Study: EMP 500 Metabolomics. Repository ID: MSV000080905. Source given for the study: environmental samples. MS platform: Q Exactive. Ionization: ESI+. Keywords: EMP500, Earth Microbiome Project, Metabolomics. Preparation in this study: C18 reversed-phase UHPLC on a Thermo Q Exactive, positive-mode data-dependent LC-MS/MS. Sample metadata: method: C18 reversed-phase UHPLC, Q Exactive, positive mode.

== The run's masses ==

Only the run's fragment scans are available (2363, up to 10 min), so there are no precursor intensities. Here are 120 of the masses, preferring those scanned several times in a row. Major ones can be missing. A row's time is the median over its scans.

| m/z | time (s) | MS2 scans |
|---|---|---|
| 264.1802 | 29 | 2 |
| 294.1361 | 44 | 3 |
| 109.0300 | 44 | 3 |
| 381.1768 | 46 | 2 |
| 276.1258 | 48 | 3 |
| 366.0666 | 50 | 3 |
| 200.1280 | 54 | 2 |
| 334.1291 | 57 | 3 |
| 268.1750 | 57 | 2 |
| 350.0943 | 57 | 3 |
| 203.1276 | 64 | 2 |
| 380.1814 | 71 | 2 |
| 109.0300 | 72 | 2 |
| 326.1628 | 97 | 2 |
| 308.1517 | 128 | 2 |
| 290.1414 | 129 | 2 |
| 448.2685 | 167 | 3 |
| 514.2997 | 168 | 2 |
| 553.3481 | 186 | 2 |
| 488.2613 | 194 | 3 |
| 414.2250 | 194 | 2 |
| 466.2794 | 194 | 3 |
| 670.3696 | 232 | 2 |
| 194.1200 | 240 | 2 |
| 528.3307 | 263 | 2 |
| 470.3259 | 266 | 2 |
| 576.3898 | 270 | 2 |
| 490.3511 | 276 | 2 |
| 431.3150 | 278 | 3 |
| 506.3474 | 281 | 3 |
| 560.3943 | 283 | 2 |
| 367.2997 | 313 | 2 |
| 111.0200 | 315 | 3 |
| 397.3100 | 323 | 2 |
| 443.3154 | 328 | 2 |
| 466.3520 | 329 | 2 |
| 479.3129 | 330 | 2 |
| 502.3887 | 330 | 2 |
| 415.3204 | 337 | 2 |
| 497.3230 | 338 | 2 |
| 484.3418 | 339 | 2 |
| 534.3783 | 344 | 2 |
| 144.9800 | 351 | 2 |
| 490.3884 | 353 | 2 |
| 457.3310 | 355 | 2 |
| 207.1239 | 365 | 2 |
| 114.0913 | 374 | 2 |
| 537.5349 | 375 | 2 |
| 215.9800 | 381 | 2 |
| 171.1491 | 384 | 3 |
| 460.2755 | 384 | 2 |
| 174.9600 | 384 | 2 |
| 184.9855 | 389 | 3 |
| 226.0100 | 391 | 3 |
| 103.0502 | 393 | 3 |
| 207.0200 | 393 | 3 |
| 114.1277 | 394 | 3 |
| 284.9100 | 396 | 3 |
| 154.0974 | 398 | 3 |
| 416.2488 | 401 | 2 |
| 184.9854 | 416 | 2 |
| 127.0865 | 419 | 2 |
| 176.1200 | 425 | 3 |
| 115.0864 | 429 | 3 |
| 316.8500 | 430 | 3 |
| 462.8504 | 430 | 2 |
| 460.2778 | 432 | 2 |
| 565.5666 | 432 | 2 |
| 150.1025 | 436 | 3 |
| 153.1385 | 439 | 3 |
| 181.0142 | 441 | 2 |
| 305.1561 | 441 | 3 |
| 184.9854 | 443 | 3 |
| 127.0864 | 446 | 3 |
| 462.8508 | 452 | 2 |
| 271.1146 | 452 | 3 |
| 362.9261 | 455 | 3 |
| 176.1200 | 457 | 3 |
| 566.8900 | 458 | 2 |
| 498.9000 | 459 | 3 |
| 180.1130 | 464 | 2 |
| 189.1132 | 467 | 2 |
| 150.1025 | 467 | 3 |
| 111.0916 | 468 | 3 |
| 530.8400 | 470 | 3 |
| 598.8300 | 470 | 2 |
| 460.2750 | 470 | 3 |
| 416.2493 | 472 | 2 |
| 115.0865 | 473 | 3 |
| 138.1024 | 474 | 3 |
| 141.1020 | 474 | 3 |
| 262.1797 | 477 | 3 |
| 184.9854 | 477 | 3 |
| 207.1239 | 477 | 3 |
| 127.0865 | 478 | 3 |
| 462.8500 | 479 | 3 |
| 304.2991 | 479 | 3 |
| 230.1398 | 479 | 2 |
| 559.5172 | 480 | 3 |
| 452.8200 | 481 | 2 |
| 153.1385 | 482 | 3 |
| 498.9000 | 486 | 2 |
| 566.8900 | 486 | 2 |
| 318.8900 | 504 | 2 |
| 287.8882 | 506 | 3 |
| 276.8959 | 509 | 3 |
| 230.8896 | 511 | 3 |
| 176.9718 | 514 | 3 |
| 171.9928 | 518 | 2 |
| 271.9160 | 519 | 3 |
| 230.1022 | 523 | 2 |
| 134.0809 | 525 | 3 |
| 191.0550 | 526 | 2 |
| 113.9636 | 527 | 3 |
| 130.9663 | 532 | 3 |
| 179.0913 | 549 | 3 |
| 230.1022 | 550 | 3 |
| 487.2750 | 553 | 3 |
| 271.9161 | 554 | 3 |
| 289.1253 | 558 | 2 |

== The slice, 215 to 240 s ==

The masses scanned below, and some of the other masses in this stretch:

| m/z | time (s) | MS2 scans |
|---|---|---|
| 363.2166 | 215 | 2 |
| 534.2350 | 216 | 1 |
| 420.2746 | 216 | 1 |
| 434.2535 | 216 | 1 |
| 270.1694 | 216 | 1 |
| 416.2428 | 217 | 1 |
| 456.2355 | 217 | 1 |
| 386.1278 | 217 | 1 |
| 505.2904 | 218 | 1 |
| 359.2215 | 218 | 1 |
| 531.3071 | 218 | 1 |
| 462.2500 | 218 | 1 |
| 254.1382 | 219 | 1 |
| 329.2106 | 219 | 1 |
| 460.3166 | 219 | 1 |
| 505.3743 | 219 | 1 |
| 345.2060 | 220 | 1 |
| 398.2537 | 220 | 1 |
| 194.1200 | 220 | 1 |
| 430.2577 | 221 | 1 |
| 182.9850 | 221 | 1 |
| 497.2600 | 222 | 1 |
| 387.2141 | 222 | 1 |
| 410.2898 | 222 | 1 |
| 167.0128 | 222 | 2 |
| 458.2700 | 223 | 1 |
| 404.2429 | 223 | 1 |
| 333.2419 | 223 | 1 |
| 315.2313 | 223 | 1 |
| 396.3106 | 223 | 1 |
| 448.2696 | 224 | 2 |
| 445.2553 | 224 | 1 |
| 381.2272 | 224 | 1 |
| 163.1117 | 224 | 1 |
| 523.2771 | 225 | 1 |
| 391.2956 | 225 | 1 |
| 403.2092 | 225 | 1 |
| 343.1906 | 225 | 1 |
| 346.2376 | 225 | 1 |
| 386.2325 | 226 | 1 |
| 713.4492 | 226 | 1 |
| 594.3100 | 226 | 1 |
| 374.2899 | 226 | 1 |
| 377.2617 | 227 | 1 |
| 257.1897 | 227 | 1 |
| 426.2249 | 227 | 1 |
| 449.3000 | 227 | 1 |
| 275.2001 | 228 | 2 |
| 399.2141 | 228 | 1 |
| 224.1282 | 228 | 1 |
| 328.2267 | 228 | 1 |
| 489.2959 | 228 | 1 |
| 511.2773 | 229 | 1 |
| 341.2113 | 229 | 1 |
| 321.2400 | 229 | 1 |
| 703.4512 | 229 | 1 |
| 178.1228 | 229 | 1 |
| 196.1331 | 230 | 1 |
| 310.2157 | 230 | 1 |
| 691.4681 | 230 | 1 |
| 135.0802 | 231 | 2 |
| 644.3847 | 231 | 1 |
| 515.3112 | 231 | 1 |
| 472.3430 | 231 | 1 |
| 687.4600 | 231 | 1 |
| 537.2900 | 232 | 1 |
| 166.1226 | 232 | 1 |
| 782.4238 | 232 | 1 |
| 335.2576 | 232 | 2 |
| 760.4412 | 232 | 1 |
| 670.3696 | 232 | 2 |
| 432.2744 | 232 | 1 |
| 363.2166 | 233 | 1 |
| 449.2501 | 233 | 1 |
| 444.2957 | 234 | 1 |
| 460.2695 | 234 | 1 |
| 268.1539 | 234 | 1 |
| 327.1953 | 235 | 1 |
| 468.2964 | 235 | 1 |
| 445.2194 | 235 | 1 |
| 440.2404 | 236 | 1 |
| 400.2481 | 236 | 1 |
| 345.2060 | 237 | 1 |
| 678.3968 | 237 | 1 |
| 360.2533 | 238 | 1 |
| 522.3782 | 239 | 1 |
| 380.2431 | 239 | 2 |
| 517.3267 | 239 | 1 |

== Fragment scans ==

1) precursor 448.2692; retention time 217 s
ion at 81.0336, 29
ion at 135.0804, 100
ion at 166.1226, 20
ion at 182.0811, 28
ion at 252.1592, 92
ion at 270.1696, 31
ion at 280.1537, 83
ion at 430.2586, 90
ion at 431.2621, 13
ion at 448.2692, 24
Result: C25H38NO6+; most likely C25H37NO6 as [M+H]+. No structure assigned. Confidence 0.81.
Peak formulas, by exact mass: 81.0336 = C5H5O+; 135.0804 = C9H11O+; 166.1226 = C10H16NO+; 182.0811 = C9H12NO3+; 252.1592 = C14H22NO3+; 270.1696 = C14H24NO4+; 280.1537 = C15H22NO4+; 430.2586 = C25H36NO5+; 448.2692 = C25H38NO6+ (precursor)

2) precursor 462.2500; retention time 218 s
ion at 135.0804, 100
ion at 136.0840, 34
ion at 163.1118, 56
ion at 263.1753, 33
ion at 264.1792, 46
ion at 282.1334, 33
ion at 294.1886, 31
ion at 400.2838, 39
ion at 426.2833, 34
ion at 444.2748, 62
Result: Fragments with one fitting formula: 163.1118 C11H15O+, 135.0804 C9H11O+.

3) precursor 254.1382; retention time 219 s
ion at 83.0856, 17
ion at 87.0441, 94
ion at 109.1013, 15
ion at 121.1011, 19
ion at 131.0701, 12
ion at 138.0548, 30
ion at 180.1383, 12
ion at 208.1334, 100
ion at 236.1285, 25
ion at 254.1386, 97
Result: C13H20NO4+; most likely C13H19NO4 as [M+H]+. No structure assigned. Confidence 0.82.
Peak formulas, by exact mass: 83.0856 = C6H11+; 87.0441 = C4H7O2+; 109.1013 = C8H13+; 121.1011 = C9H13+; 131.0701 = C6H11O3+; 138.0548 = C7H8NO2+; 180.1383 = C11H18NO+; 208.1334 = C12H18NO2+; 236.1285 = C13H18NO3+; 254.1386 = C13H20NO4+ (precursor)

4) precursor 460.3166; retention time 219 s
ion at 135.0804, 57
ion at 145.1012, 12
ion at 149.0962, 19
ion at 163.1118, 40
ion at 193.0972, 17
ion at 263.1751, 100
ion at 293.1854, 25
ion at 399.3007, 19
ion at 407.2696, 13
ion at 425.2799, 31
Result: Ion formula probably C26H42N3O4+. Confidence 0.65.
Peak formulas, by exact mass: 135.0804 = C9H11O+; 145.1012 = C11H13+; 149.0962 = C10H13O+; 163.1118 = C11H15O+; 193.0972 = C10H13N2O2+; 263.1751 = C15H23N2O2+; 293.1854 = C16H25N2O3+; 399.3007 = C25H39N2O2+; 407.2696 = C26H35N2O2+; 425.2799 = C26H37N2O3+

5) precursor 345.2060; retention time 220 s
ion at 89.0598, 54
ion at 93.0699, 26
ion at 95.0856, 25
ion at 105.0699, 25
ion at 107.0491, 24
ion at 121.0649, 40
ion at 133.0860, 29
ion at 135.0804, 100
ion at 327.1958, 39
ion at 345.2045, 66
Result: Composition C21H29O4+; not identified further. Confidence 1.00.
Peak formulas, by exact mass: 93.0699 = C7H9+; 95.0856 = C7H11+; 105.0699 = C8H9+; 107.0491 = C7H7O+; 121.0649 = C8H9O+; 135.0804 = C9H11O+; 327.1958 = C21H27O3+; 345.2045 = C21H29O4+ (precursor)

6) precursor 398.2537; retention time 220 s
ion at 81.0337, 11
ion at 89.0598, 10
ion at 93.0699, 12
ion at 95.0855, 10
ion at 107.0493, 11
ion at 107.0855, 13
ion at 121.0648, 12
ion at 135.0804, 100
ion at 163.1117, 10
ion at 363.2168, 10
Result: C21H36NO6+; most likely C21H32O6 as [M+NH4]+. No structure assigned. Confidence 0.98.
Peak formulas, by exact mass: 81.0337 = C5H5O+; 93.0699 = C7H9+; 95.0855 = C7H11+; 107.0493 = C7H7O+; 107.0855 = C8H11+; 121.0648 = C8H9O+; 135.0804 = C9H11O+; 163.1117 = C11H15O+; 363.2168 = C21H31O5+

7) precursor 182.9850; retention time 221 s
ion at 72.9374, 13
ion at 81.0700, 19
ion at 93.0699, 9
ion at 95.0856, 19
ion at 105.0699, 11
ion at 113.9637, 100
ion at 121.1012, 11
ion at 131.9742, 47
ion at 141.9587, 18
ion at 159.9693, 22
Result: Likely iron adduct ion: FeC5H7N2O2+. This scan alone may not settle the call. Confidence 0.80.

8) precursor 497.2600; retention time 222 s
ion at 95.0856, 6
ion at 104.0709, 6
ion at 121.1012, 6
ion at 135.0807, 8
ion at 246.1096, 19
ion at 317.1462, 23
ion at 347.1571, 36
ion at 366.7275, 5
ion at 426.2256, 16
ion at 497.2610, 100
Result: Fragments with one fitting formula: 135.0807 C9H11O+, 121.1012 C9H13+, 104.0709 C4H10NO2+, 95.0856 C7H11+.

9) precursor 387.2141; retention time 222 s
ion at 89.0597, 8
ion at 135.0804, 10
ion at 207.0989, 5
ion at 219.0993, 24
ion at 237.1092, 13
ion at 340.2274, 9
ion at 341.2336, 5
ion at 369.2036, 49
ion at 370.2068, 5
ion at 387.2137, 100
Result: C21H32NaO5+; most likely C21H32O5 as [M+Na]+. No structure assigned. Another ion of the same compound would help confirm this. Confidence 0.74.
Peak formulas, by exact mass: 135.0804 = C9H11O+; 207.0989 = C10H16NaO3+; 219.0993 = C11H16NaO3+; 237.1092 = C11H18NaO4+; 369.2036 = C21H30NaO4+; 387.2137 = C21H32NaO5+ (precursor)

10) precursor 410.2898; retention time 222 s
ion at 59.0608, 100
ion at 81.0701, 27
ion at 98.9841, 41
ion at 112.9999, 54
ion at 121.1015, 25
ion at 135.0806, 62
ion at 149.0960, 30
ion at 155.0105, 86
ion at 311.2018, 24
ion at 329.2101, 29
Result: C23H40NO5+; most likely C23H36O5 as [M+NH4]+. No structure assigned. Confidence 0.97.
Peak formulas, by exact mass: 81.0701 = C6H9+; 121.1015 = C9H13+; 135.0806 = C9H11O+; 149.0960 = C10H13O+; 311.2018 = C21H27O2+; 329.2101 = C21H29O3+

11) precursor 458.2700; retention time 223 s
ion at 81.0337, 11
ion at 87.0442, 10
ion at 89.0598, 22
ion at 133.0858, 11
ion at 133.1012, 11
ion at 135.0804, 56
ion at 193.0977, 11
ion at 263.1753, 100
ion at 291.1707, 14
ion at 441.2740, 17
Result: Fragments with one fitting formula: 135.0804 C9H11O+, 133.1012 C10H13+, 133.0858 C6H13O3+, 89.0598 C4H9O2+, 87.0442 C4H7O2+, 81.0337 C5H5O+. Possible markers: 89.0598 (polyethylene glycol unit).

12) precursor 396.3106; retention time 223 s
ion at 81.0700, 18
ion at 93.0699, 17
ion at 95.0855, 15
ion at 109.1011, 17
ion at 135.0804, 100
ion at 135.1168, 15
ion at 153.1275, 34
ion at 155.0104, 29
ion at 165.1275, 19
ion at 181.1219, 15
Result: C23H42NO4+; most likely C23H38O4 as [M+NH4]+. No structure assigned. Confidence 0.85.
Peak formulas, by exact mass: 81.0700 = C6H9+; 93.0699 = C7H9+; 95.0855 = C7H11+; 109.1011 = C8H13+; 135.0804 = C9H11O+; 135.1168 = C10H15+; 153.1275 = C10H17O+; 165.1275 = C11H17O+; 181.1219 = C11H17O2+

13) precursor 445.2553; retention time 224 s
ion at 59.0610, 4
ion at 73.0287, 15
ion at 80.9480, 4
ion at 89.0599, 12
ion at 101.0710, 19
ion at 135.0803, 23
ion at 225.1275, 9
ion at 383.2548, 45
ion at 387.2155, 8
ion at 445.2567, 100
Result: Ion formula probably C24H38NaO6+. Confidence 0.84.
Peak formulas, by exact mass: 73.0287 = C3H5O2+; 135.0803 = C9H11O+; 225.1275 = C16H17O+; 383.2548 = C23H36NaO3+; 445.2567 = C24H38NaO6+ (precursor)

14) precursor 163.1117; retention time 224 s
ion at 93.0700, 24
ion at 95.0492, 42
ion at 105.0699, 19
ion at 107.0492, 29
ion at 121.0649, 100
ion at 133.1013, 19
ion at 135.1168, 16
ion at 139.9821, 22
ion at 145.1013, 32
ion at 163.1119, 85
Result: Composition C11H15O+; not identified further. Confidence 1.00.
Peak formulas, by exact mass: 93.0700 = C7H9+; 95.0492 = C6H7O+; 105.0699 = C8H9+; 107.0492 = C7H7O+; 121.0649 = C8H9O+; 133.1013 = C10H13+; 135.1168 = C10H15+; 145.1013 = C11H13+; 163.1119 = C11H15O+ (precursor)

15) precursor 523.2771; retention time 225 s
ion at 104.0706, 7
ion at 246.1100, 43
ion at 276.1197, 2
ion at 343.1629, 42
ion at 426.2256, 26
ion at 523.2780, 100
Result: Ion formula probably C28H40N2NaO6+. Confidence 0.61.
Peak formulas, by exact mass: 104.0706 = C4H10NO2+; 246.1100 = C12H17NNaO3+; 276.1197 = C13H19NNaO4+; 343.1629 = C17H24N2NaO4+; 523.2780 = C28H40N2NaO6+ (precursor)

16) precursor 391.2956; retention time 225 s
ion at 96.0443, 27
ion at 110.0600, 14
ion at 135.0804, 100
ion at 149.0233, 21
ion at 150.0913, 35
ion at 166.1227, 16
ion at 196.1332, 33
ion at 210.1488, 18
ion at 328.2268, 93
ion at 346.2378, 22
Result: Ion formula probably C23H39N2O3+. Confidence 0.65.
Peak formulas, by exact mass: 96.0443 = C5H6NO+; 110.0600 = C6H8NO+; 135.0804 = C9H11O+; 149.0233 = C8H5O3+; 150.0913 = C9H12NO+; 166.1227 = C10H16NO+; 196.1332 = C11H18NO2+; 210.1488 = C12H20NO2+; 328.2268 = C21H30NO2+; 346.2378 = C21H32NO3+

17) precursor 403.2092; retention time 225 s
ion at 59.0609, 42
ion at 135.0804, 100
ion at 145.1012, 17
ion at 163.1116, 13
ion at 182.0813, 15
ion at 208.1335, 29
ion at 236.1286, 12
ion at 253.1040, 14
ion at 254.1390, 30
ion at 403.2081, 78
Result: Appears at about the same time as scan 6, and together they fit one molecule, C21H32O6, as [M+NH4]+ there and [M+Na]+ here. Without that clue: Fragments with one fitting formula: 145.1012 C11H13+, 135.0804 C9H11O+, 59.0609 C2H7N2+. Ranked ion formulas (unconfirmed): C19H27N6O4+, score 0.26.

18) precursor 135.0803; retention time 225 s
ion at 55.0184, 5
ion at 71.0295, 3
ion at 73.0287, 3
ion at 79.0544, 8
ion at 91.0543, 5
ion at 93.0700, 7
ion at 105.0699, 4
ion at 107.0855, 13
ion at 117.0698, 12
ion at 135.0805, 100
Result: Composition C9H11O+; not identified further. Confidence 1.00.
Peak formulas, by exact mass: 55.0184 = C3H3O+; 79.0544 = C6H7+; 91.0543 = C7H7+; 93.0700 = C7H9+; 105.0699 = C8H9+; 107.0855 = C8H11+; 117.0698 = C9H9+; 135.0805 = C9H11O+ (precursor)

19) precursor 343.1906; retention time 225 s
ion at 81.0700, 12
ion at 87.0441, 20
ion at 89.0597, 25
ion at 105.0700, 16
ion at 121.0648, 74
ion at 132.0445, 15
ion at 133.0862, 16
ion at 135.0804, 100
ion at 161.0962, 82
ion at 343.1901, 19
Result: C21H27O4+; most likely C21H26O4 as [M+H]+. No structure assigned. Confidence 0.84.
Peak formulas, by exact mass: 81.0700 = C6H9+; 87.0441 = C4H7O2+; 105.0700 = C8H9+; 121.0648 = C8H9O+; 135.0804 = C9H11O+; 161.0962 = C11H13O+; 343.1901 = C21H27O4+ (precursor)

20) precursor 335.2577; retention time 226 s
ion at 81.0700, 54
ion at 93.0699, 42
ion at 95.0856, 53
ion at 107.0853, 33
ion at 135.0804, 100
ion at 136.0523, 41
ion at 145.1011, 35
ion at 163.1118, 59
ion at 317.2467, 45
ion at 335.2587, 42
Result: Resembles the [M+H]+ spectrum of Androsterone (CC12CCC3C(CCC4CC(O)CCC43C)C1CCC2=O, m/z 291.2319); the precursor differs by +C2H4O. Likely C21H34O3, observed as [M+H]+. The scaffold is a hypothesis.
Peak formulas, by exact mass: 81.0700 = C6H9+; 93.0699 = C7H9+; 95.0856 = C7H11+; 107.0853 = C8H11+; 135.0804 = C9H11O+; 145.1011 = C11H13+; 163.1118 = C11H15O+; 335.2587 = C21H35O3+ (precursor)

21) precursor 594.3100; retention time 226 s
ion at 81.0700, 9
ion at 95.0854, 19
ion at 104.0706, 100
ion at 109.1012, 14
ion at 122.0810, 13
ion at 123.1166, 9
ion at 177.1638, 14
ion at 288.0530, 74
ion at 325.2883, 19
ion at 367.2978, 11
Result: Composition C27H48NO13+; not identified further. This scan alone may not settle the call. Confidence 0.90.
Peak formulas, by exact mass: 81.0700 = C6H9+; 95.0854 = C7H11+; 109.1012 = C8H13+; 123.1166 = C9H15+; 177.1638 = C13H21+; 325.2883 = C24H37+; 367.2978 = C26H39O+

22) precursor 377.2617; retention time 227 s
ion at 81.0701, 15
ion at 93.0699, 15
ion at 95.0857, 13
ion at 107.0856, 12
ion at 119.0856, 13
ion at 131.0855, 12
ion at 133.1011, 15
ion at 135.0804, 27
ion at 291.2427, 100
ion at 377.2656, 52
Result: Fragments with one fitting formula: 135.0804 C9H11O+, 133.1011 C10H13+, 131.0855 C10H11+, 119.0856 C9H11+, 107.0856 C8H11+, 95.0857 C7H11+, 93.0699 C7H9+, 81.0701 C6H9+. Ranked ion formulas (unconfirmed): C22H37N2OS+, score 0.47.

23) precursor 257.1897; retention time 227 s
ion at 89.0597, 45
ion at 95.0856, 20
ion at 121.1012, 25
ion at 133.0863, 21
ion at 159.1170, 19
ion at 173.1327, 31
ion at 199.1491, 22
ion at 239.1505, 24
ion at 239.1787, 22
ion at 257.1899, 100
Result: Composition C18H25O+; not identified further. Confidence 1.00.
Peak formulas, by exact mass: 95.0856 = C7H11+; 121.1012 = C9H13+; 159.1170 = C12H15+; 173.1327 = C13H17+; 199.1491 = C15H19+; 239.1787 = C18H23+; 257.1899 = C18H25O+ (precursor)

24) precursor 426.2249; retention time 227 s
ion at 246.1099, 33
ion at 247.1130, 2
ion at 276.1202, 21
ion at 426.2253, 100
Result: C23H33NNaO5+; most likely C23H33NO5 as [M+Na]+. No structure assigned. Confidence 0.73.
Peak formulas, by exact mass: 246.1099 = C12H17NNaO3+; 276.1202 = C13H19NNaO4+; 426.2253 = C23H33NNaO5+ (precursor)

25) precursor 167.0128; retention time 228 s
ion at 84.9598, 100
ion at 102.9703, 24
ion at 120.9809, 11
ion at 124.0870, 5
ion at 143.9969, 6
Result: Reads as inorganic or metal-containing ion. Confidence 0.80.

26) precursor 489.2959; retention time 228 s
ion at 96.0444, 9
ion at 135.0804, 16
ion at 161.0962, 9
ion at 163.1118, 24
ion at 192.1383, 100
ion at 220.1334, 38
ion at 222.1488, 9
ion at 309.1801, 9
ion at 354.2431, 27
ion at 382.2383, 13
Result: Ion formula probably C27H41N2O6+. Confidence 0.84.
Peak formulas, by exact mass: 96.0444 = C5H6NO+; 135.0804 = C9H11O+; 161.0962 = C11H13O+; 163.1118 = C11H15O+; 192.1383 = C12H18NO+; 220.1334 = C13H18NO2+; 222.1488 = C13H20NO2+; 309.1801 = C16H25N2O4+; 354.2431 = C23H32NO2+; 382.2383 = C24H32NO3+
Possible structures (probability): CCOC(=O)C(CCC1CCCCC1)C1C(=O)N(CC(=O)OC(C)(C)C)c2ccccc2OC1N as [M+H]+ (0.05); CC(=CC=CC(C)CCC=C(C)CC1OC(=O)C(C)=C1O)CCCC1=CCN(CC(=O)O)C1=O as [M+NH4]+ (0.05); something else (0.90)

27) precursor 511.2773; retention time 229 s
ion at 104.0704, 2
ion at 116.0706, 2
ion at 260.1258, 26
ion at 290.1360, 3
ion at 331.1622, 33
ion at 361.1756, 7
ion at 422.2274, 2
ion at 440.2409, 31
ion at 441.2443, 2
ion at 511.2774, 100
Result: Ion formula probably C27H40N2NaO6+. Another ion of the same compound would help confirm this. Confidence 0.82.
Peak formulas, by exact mass: 104.0704 = C4H10NO2+; 116.0706 = C5H10NO2+; 260.1258 = C13H19NNaO3+; 290.1360 = C14H21NNaO4+; 331.1622 = C16H24N2NaO4+; 440.2409 = C24H35NNaO5+; 511.2774 = C27H40N2NaO6+ (precursor)

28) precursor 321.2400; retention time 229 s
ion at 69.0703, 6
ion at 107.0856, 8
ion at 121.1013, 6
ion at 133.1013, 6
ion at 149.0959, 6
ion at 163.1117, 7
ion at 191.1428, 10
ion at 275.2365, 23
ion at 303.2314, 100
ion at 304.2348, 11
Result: Tentatively 12,15-Epoxy-13,14-dimethyloctadeca-12,14,16-trienoic acid, CC=Cc1oc(CCCCCCCCCCC(=O)O)c(C)c1C or a related isomer (C20H32O3, [M+H]+). Confidence 0.56.
Peak formulas, by exact mass: 69.0703 = C5H9+; 107.0856 = C8H11+; 121.1013 = C9H13+; 133.1013 = C10H13+; 149.0959 = C10H13O+; 163.1117 = C11H15O+; 191.1428 = C13H19O+; 275.2365 = C19H31O+; 303.2314 = C20H31O2+

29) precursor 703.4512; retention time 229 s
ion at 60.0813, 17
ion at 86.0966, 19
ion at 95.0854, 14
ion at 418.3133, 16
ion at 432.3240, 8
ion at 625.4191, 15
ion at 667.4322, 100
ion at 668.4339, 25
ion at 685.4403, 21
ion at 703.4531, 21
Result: Precursor loses H2O to 685.4403, 2 H2O to 667.4322. Fragments with one fitting formula: 95.0854 C7H11+, 86.0966 C5H12N+, 60.0813 C3H10N+. Possible markers: 86.0966 (leucine or isoleucine immonium).

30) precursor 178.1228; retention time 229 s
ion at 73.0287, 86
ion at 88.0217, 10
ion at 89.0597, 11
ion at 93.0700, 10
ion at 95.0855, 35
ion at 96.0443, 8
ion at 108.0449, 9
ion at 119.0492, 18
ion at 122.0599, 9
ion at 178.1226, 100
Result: C11H16NO+; most likely C11H15NO as [M+H]+. No structure assigned.

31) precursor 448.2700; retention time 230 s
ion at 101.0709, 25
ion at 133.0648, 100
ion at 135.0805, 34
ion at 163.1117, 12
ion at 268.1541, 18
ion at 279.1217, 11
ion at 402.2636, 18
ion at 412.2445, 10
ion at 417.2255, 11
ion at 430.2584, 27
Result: Ion formula probably C25H38NO6+. Confidence 0.65.
Peak formulas, by exact mass: 133.0648 = C9H9O+; 135.0805 = C9H11O+; 163.1117 = C11H15O+; 268.1541 = C14H22NO4+; 279.1217 = C15H19O5+; 402.2636 = C24H36NO4+; 417.2255 = C24H33O6+; 430.2584 = C25H36NO5+

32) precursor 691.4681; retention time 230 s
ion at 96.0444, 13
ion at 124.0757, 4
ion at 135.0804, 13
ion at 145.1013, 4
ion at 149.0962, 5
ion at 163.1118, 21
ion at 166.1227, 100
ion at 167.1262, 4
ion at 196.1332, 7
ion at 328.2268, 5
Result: Ion formula probably C42H63N2O6+. Confidence 0.58.
Peak formulas, by exact mass: 96.0444 = C5H6NO+; 124.0757 = C7H10NO+; 135.0804 = C9H11O+; 145.1013 = C11H13+; 149.0962 = C10H13O+; 163.1118 = C11H15O+; 166.1227 = C10H16NO+; 196.1332 = C11H18NO2+; 328.2268 = C21H30NO2+

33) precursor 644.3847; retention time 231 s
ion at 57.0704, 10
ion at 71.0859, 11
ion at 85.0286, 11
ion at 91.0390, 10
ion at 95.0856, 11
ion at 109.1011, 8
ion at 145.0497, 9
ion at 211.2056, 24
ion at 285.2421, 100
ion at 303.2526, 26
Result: Ion formula probably C29H58NO14+.
Peak formulas, by exact mass: 57.0704 = C4H9+; 71.0859 = C5H11+; 85.0286 = C4H5O2+; 91.0390 = C3H7O3+; 95.0856 = C7H11+; 109.1011 = C8H13+; 145.0497 = C6H9O4+; 211.2056 = C14H27O+; 285.2421 = C17H33O3+; 303.2526 = C17H35O4+

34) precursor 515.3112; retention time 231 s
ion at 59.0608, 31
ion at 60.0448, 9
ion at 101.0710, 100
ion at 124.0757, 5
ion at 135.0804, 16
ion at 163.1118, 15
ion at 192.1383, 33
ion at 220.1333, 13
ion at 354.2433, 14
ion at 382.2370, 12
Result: Ion formula probably C29H43N2O6+. Confidence 0.77.
Peak formulas, by exact mass: 59.0608 = C2H7N2+; 60.0448 = C2H6NO+; 101.0710 = C4H9N2O+; 124.0757 = C7H10NO+; 135.0804 = C9H11O+; 163.1118 = C11H15O+; 192.1383 = C12H18NO+; 220.1333 = C13H18NO2+; 354.2433 = C23H32NO2+; 382.2370 = C24H32NO3+

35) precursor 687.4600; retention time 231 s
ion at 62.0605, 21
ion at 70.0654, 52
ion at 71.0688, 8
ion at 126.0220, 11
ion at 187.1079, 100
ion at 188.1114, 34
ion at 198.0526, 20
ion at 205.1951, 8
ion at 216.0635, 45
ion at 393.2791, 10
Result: Fragments with one fitting formula: 70.0654 C4H8N+, 62.0605 C2H8NO+. Possible markers: 70.0654 (proline immonium).

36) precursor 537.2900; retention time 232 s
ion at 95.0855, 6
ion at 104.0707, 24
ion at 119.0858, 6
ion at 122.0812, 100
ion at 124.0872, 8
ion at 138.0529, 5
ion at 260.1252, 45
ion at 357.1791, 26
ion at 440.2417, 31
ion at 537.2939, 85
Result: Ion formula probably C29H42N2NaO6+. Another ion of the same compound would help confirm this. Confidence 0.67.
Peak formulas, by exact mass: 95.0855 = C7H11+; 104.0707 = C4H10NO2+; 119.0858 = C9H11+; 122.0812 = C4H12NO3+; 138.0529 = C5H9NNaO2+; 260.1252 = C13H19NNaO3+; 357.1791 = C18H26N2NaO4+; 537.2939 = C29H42N2NaO6+ (precursor)

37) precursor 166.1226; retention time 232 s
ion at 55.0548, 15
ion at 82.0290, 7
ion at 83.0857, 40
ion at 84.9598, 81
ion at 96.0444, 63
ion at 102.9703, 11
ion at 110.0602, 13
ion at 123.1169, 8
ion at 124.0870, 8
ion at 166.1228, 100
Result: Composition C10H16NO+; not identified further. Confidence 0.99.
Peak formulas, by exact mass: 55.0548 = C4H7+; 82.0290 = C4H4NO+; 83.0857 = C6H11+; 96.0444 = C5H6NO+; 110.0602 = C6H8NO+; 123.1169 = C9H15+; 166.1228 = C10H16NO+ (precursor)

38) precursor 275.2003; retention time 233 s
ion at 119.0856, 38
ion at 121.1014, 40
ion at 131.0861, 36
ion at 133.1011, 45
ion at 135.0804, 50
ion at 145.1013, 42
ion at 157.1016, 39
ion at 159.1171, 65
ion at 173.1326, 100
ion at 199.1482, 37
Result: Composition C18H27O2+; not identified further. Confidence 1.00.
Peak formulas, by exact mass: 119.0856 = C9H11+; 121.1014 = C9H13+; 131.0861 = C10H11+; 133.1011 = C10H13+; 135.0804 = C9H11O+; 145.1013 = C11H13+; 157.1016 = C12H13+; 159.1171 = C12H15+; 173.1326 = C13H17+; 199.1482 = C15H19+

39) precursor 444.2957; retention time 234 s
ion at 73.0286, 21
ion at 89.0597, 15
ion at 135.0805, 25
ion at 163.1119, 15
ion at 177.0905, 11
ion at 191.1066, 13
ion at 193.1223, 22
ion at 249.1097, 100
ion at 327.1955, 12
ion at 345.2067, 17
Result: Composition C23H42NO7+; not identified further. This scan alone may not settle the call. Confidence 0.98.
Peak formulas, by exact mass: 73.0286 = C3H5O2+; 89.0597 = C4H9O2+; 135.0805 = C9H11O+; 163.1119 = C11H15O+; 177.0905 = C11H13O2+; 191.1066 = C12H15O2+; 193.1223 = C12H17O2+; 327.1955 = C21H27O3+; 345.2067 = C21H29O4+

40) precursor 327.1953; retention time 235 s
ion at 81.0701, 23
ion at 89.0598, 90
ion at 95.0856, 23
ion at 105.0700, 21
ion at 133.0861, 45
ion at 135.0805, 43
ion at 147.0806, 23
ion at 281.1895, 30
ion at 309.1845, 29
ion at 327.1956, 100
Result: Composition C21H27O3+; not identified further. Confidence 1.00.
Peak formulas, by exact mass: 81.0701 = C6H9+; 95.0856 = C7H11+; 105.0700 = C8H9+; 135.0805 = C9H11O+; 147.0806 = C10H11O+; 281.1895 = C20H25O+; 309.1845 = C21H25O2+; 327.1956 = C21H27O3+ (precursor)

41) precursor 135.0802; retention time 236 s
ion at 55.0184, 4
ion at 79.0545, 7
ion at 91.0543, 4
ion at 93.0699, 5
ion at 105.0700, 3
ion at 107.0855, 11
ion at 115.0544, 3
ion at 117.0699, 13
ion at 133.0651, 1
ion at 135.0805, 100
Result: Composition C9H11O+; not identified further. Confidence 1.00.
Peak formulas, by exact mass: 55.0184 = C3H3O+; 79.0545 = C6H7+; 91.0543 = C7H7+; 93.0699 = C7H9+; 105.0700 = C8H9+; 107.0855 = C8H11+; 117.0699 = C9H9+; 135.0805 = C9H11O+ (precursor)

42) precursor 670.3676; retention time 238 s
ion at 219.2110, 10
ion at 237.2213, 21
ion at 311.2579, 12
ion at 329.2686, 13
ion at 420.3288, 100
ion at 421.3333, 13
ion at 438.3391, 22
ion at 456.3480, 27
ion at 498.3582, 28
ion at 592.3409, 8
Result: Unknown.

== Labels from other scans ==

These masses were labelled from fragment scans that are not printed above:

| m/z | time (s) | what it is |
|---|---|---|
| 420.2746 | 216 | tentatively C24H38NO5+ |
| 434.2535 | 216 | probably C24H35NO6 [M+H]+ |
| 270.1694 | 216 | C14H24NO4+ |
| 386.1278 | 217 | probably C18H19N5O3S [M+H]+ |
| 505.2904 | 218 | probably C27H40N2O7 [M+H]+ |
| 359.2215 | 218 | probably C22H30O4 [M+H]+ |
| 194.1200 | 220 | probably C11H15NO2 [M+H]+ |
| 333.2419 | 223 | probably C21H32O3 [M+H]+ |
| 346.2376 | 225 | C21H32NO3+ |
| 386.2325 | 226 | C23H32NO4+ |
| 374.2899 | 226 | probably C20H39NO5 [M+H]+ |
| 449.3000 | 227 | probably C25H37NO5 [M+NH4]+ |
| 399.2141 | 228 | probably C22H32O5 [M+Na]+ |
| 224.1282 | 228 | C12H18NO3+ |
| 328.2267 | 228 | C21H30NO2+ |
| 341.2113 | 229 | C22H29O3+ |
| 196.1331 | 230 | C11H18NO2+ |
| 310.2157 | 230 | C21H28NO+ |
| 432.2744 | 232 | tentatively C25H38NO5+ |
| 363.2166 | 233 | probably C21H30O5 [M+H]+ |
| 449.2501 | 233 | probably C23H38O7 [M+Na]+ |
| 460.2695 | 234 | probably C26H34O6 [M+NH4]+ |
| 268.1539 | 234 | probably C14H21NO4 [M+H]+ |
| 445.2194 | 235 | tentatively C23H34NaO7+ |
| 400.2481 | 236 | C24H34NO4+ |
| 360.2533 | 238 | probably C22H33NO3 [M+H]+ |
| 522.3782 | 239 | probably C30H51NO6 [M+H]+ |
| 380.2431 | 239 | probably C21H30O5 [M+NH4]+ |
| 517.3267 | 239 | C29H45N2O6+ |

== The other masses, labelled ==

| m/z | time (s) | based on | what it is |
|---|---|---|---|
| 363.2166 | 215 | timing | probably [M+H-H2O]+ of the molecule that gives 398.2537 (C21H32O6) |
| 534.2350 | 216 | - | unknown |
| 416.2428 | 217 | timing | probably [M+H-H2O]+ of the molecule that gives 434.2535 (C24H35NO6) |
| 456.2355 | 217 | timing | probably [M+Na]+ of the molecule that gives 434.2535 (C24H35NO6) |
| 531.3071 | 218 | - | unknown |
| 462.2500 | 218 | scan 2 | unknown |
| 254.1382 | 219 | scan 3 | probably C13H19NO4 [M+H]+ |
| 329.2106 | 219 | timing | probably [M+H-2H2O]+ of the molecule that gives 387.2141 (C21H32O5) |
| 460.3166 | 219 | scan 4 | tentatively C26H42N3O4+ |
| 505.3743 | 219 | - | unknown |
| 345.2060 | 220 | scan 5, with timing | probably [M+H-2H2O]+ of the molecule that gives 398.2537 (C21H32O6) |
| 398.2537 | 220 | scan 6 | probably C21H32O6 [M+NH4]+ |
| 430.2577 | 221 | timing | probably [M+H-H2O]+ of the molecule that gives 448.2696 (C25H37NO6) |
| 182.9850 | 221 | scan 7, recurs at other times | probably an iron adduct ion (perhaps background, or a peak's tail) |
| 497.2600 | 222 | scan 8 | unknown |
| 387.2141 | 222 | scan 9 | probably C21H32O5 [M+Na]+ |
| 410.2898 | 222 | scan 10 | probably C23H36O5 [M+NH4]+ |
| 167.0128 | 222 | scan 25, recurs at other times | probably an inorganic or metal-containing ion (perhaps background, or a peak's tail) |
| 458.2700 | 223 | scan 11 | unknown |
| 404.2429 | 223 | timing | probably [M+H]+ of the molecule that gives 426.2249 (C23H33NO5) |
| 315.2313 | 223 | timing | probably [M+H-H2O]+ of the molecule that gives 333.2419 (C21H32O3) |
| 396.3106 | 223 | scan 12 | probably C23H38O4 [M+NH4]+ |
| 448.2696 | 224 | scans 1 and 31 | probably C25H37NO6 [M+H]+ |
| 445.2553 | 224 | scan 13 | tentatively C24H38NaO6+ |
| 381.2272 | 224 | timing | probably [M+H]+ of the molecule that gives 398.2537 (C21H32O6) |
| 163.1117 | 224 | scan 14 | C11H15O+ |
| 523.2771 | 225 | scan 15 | tentatively C28H40N2NaO6+ |
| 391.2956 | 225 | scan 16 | tentatively C23H39N2O3+ |
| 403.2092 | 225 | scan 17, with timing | probably [M+Na]+ of the molecule that gives 398.2537 (C21H32O6) |
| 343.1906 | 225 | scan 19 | probably C21H26O4 [M+H]+ |
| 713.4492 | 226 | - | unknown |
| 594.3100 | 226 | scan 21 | probably C27H48NO13+ |
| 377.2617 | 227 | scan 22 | unknown |
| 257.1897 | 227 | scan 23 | C18H25O+ |
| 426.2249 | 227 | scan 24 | probably C23H33NO5 [M+Na]+ |
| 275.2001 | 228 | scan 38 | C18H27O2+ |
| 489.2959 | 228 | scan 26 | tentatively C27H41N2O6+ |
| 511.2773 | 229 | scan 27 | tentatively C27H40N2NaO6+ |
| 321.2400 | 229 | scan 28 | tentatively 12,15-Epoxy-13,14-dimethyloctadeca-12,14,16-trienoic acid or an isomer, C20H32O3 [M+H]+ |
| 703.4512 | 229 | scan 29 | unknown |
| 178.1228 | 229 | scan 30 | probably C11H15NO [M+H]+ |
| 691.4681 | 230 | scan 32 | tentatively C42H63N2O6+ |
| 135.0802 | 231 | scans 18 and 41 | C9H11O+ |
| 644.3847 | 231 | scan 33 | tentatively C29H58NO14+ |
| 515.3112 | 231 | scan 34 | tentatively C29H43N2O6+ |
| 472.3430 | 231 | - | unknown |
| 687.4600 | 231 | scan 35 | unknown |
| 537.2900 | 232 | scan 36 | tentatively C29H42N2NaO6+ |
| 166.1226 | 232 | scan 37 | C10H16NO+ |
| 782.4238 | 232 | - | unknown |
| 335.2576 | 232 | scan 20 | probably C21H34O3 [M+H]+ |
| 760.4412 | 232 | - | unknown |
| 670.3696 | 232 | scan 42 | unknown |
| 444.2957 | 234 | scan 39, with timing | probably [M+NH4]+ of the molecule that gives 449.2501 (C23H38O7) |
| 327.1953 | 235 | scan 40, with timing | probably [M+H-2H2O]+ of the molecule that gives 363.2166 (C21H30O5) |
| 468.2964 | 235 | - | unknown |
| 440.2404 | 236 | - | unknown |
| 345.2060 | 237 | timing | probably [M+H-H2O]+ of the molecule that gives 363.2166 (C21H30O5) |
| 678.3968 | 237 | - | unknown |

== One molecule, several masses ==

- At 216 s, 3 masses probably come from one molecule, C24H35NO6: 434.2535 [M+H]+, 456.2355 [M+Na]+ and 416.2428 [M+H-H2O]+.
- At 220 s, 5 masses probably come from one molecule, C21H32O6: 398.2537 [M+NH4]+, 381.2272 [M+H]+, 403.2092 [M+Na]+, 363.2166 [M+H-H2O]+ and 345.2060 [M+H-2H2O]+.
- At 222 s, 2 masses probably come from one molecule, C21H32O5: 387.2141 [M+Na]+ and 329.2106 [M+H-2H2O]+.
- At 223 s, 2 masses probably come from one molecule, C21H32O3: 333.2419 [M+H]+ and 315.2313 [M+H-H2O]+.
- At 224 s, 2 masses probably come from one molecule, C25H37NO6: 448.2696 [M+H]+ and 430.2577 [M+H-H2O]+.
- At 227 s, 2 masses probably come from one molecule, C23H33NO5: 426.2249 [M+Na]+ and 404.2429 [M+H]+.
- At 233 s, 3 masses probably come from one molecule, C21H30O5: 363.2166 [M+H]+, 345.2060 [M+H-H2O]+ and 327.1953 [M+H-2H2O]+.
- At 233 s, 2 masses probably come from one molecule, C23H38O7: 449.2501 [M+Na]+ and 444.2957 [M+NH4]+.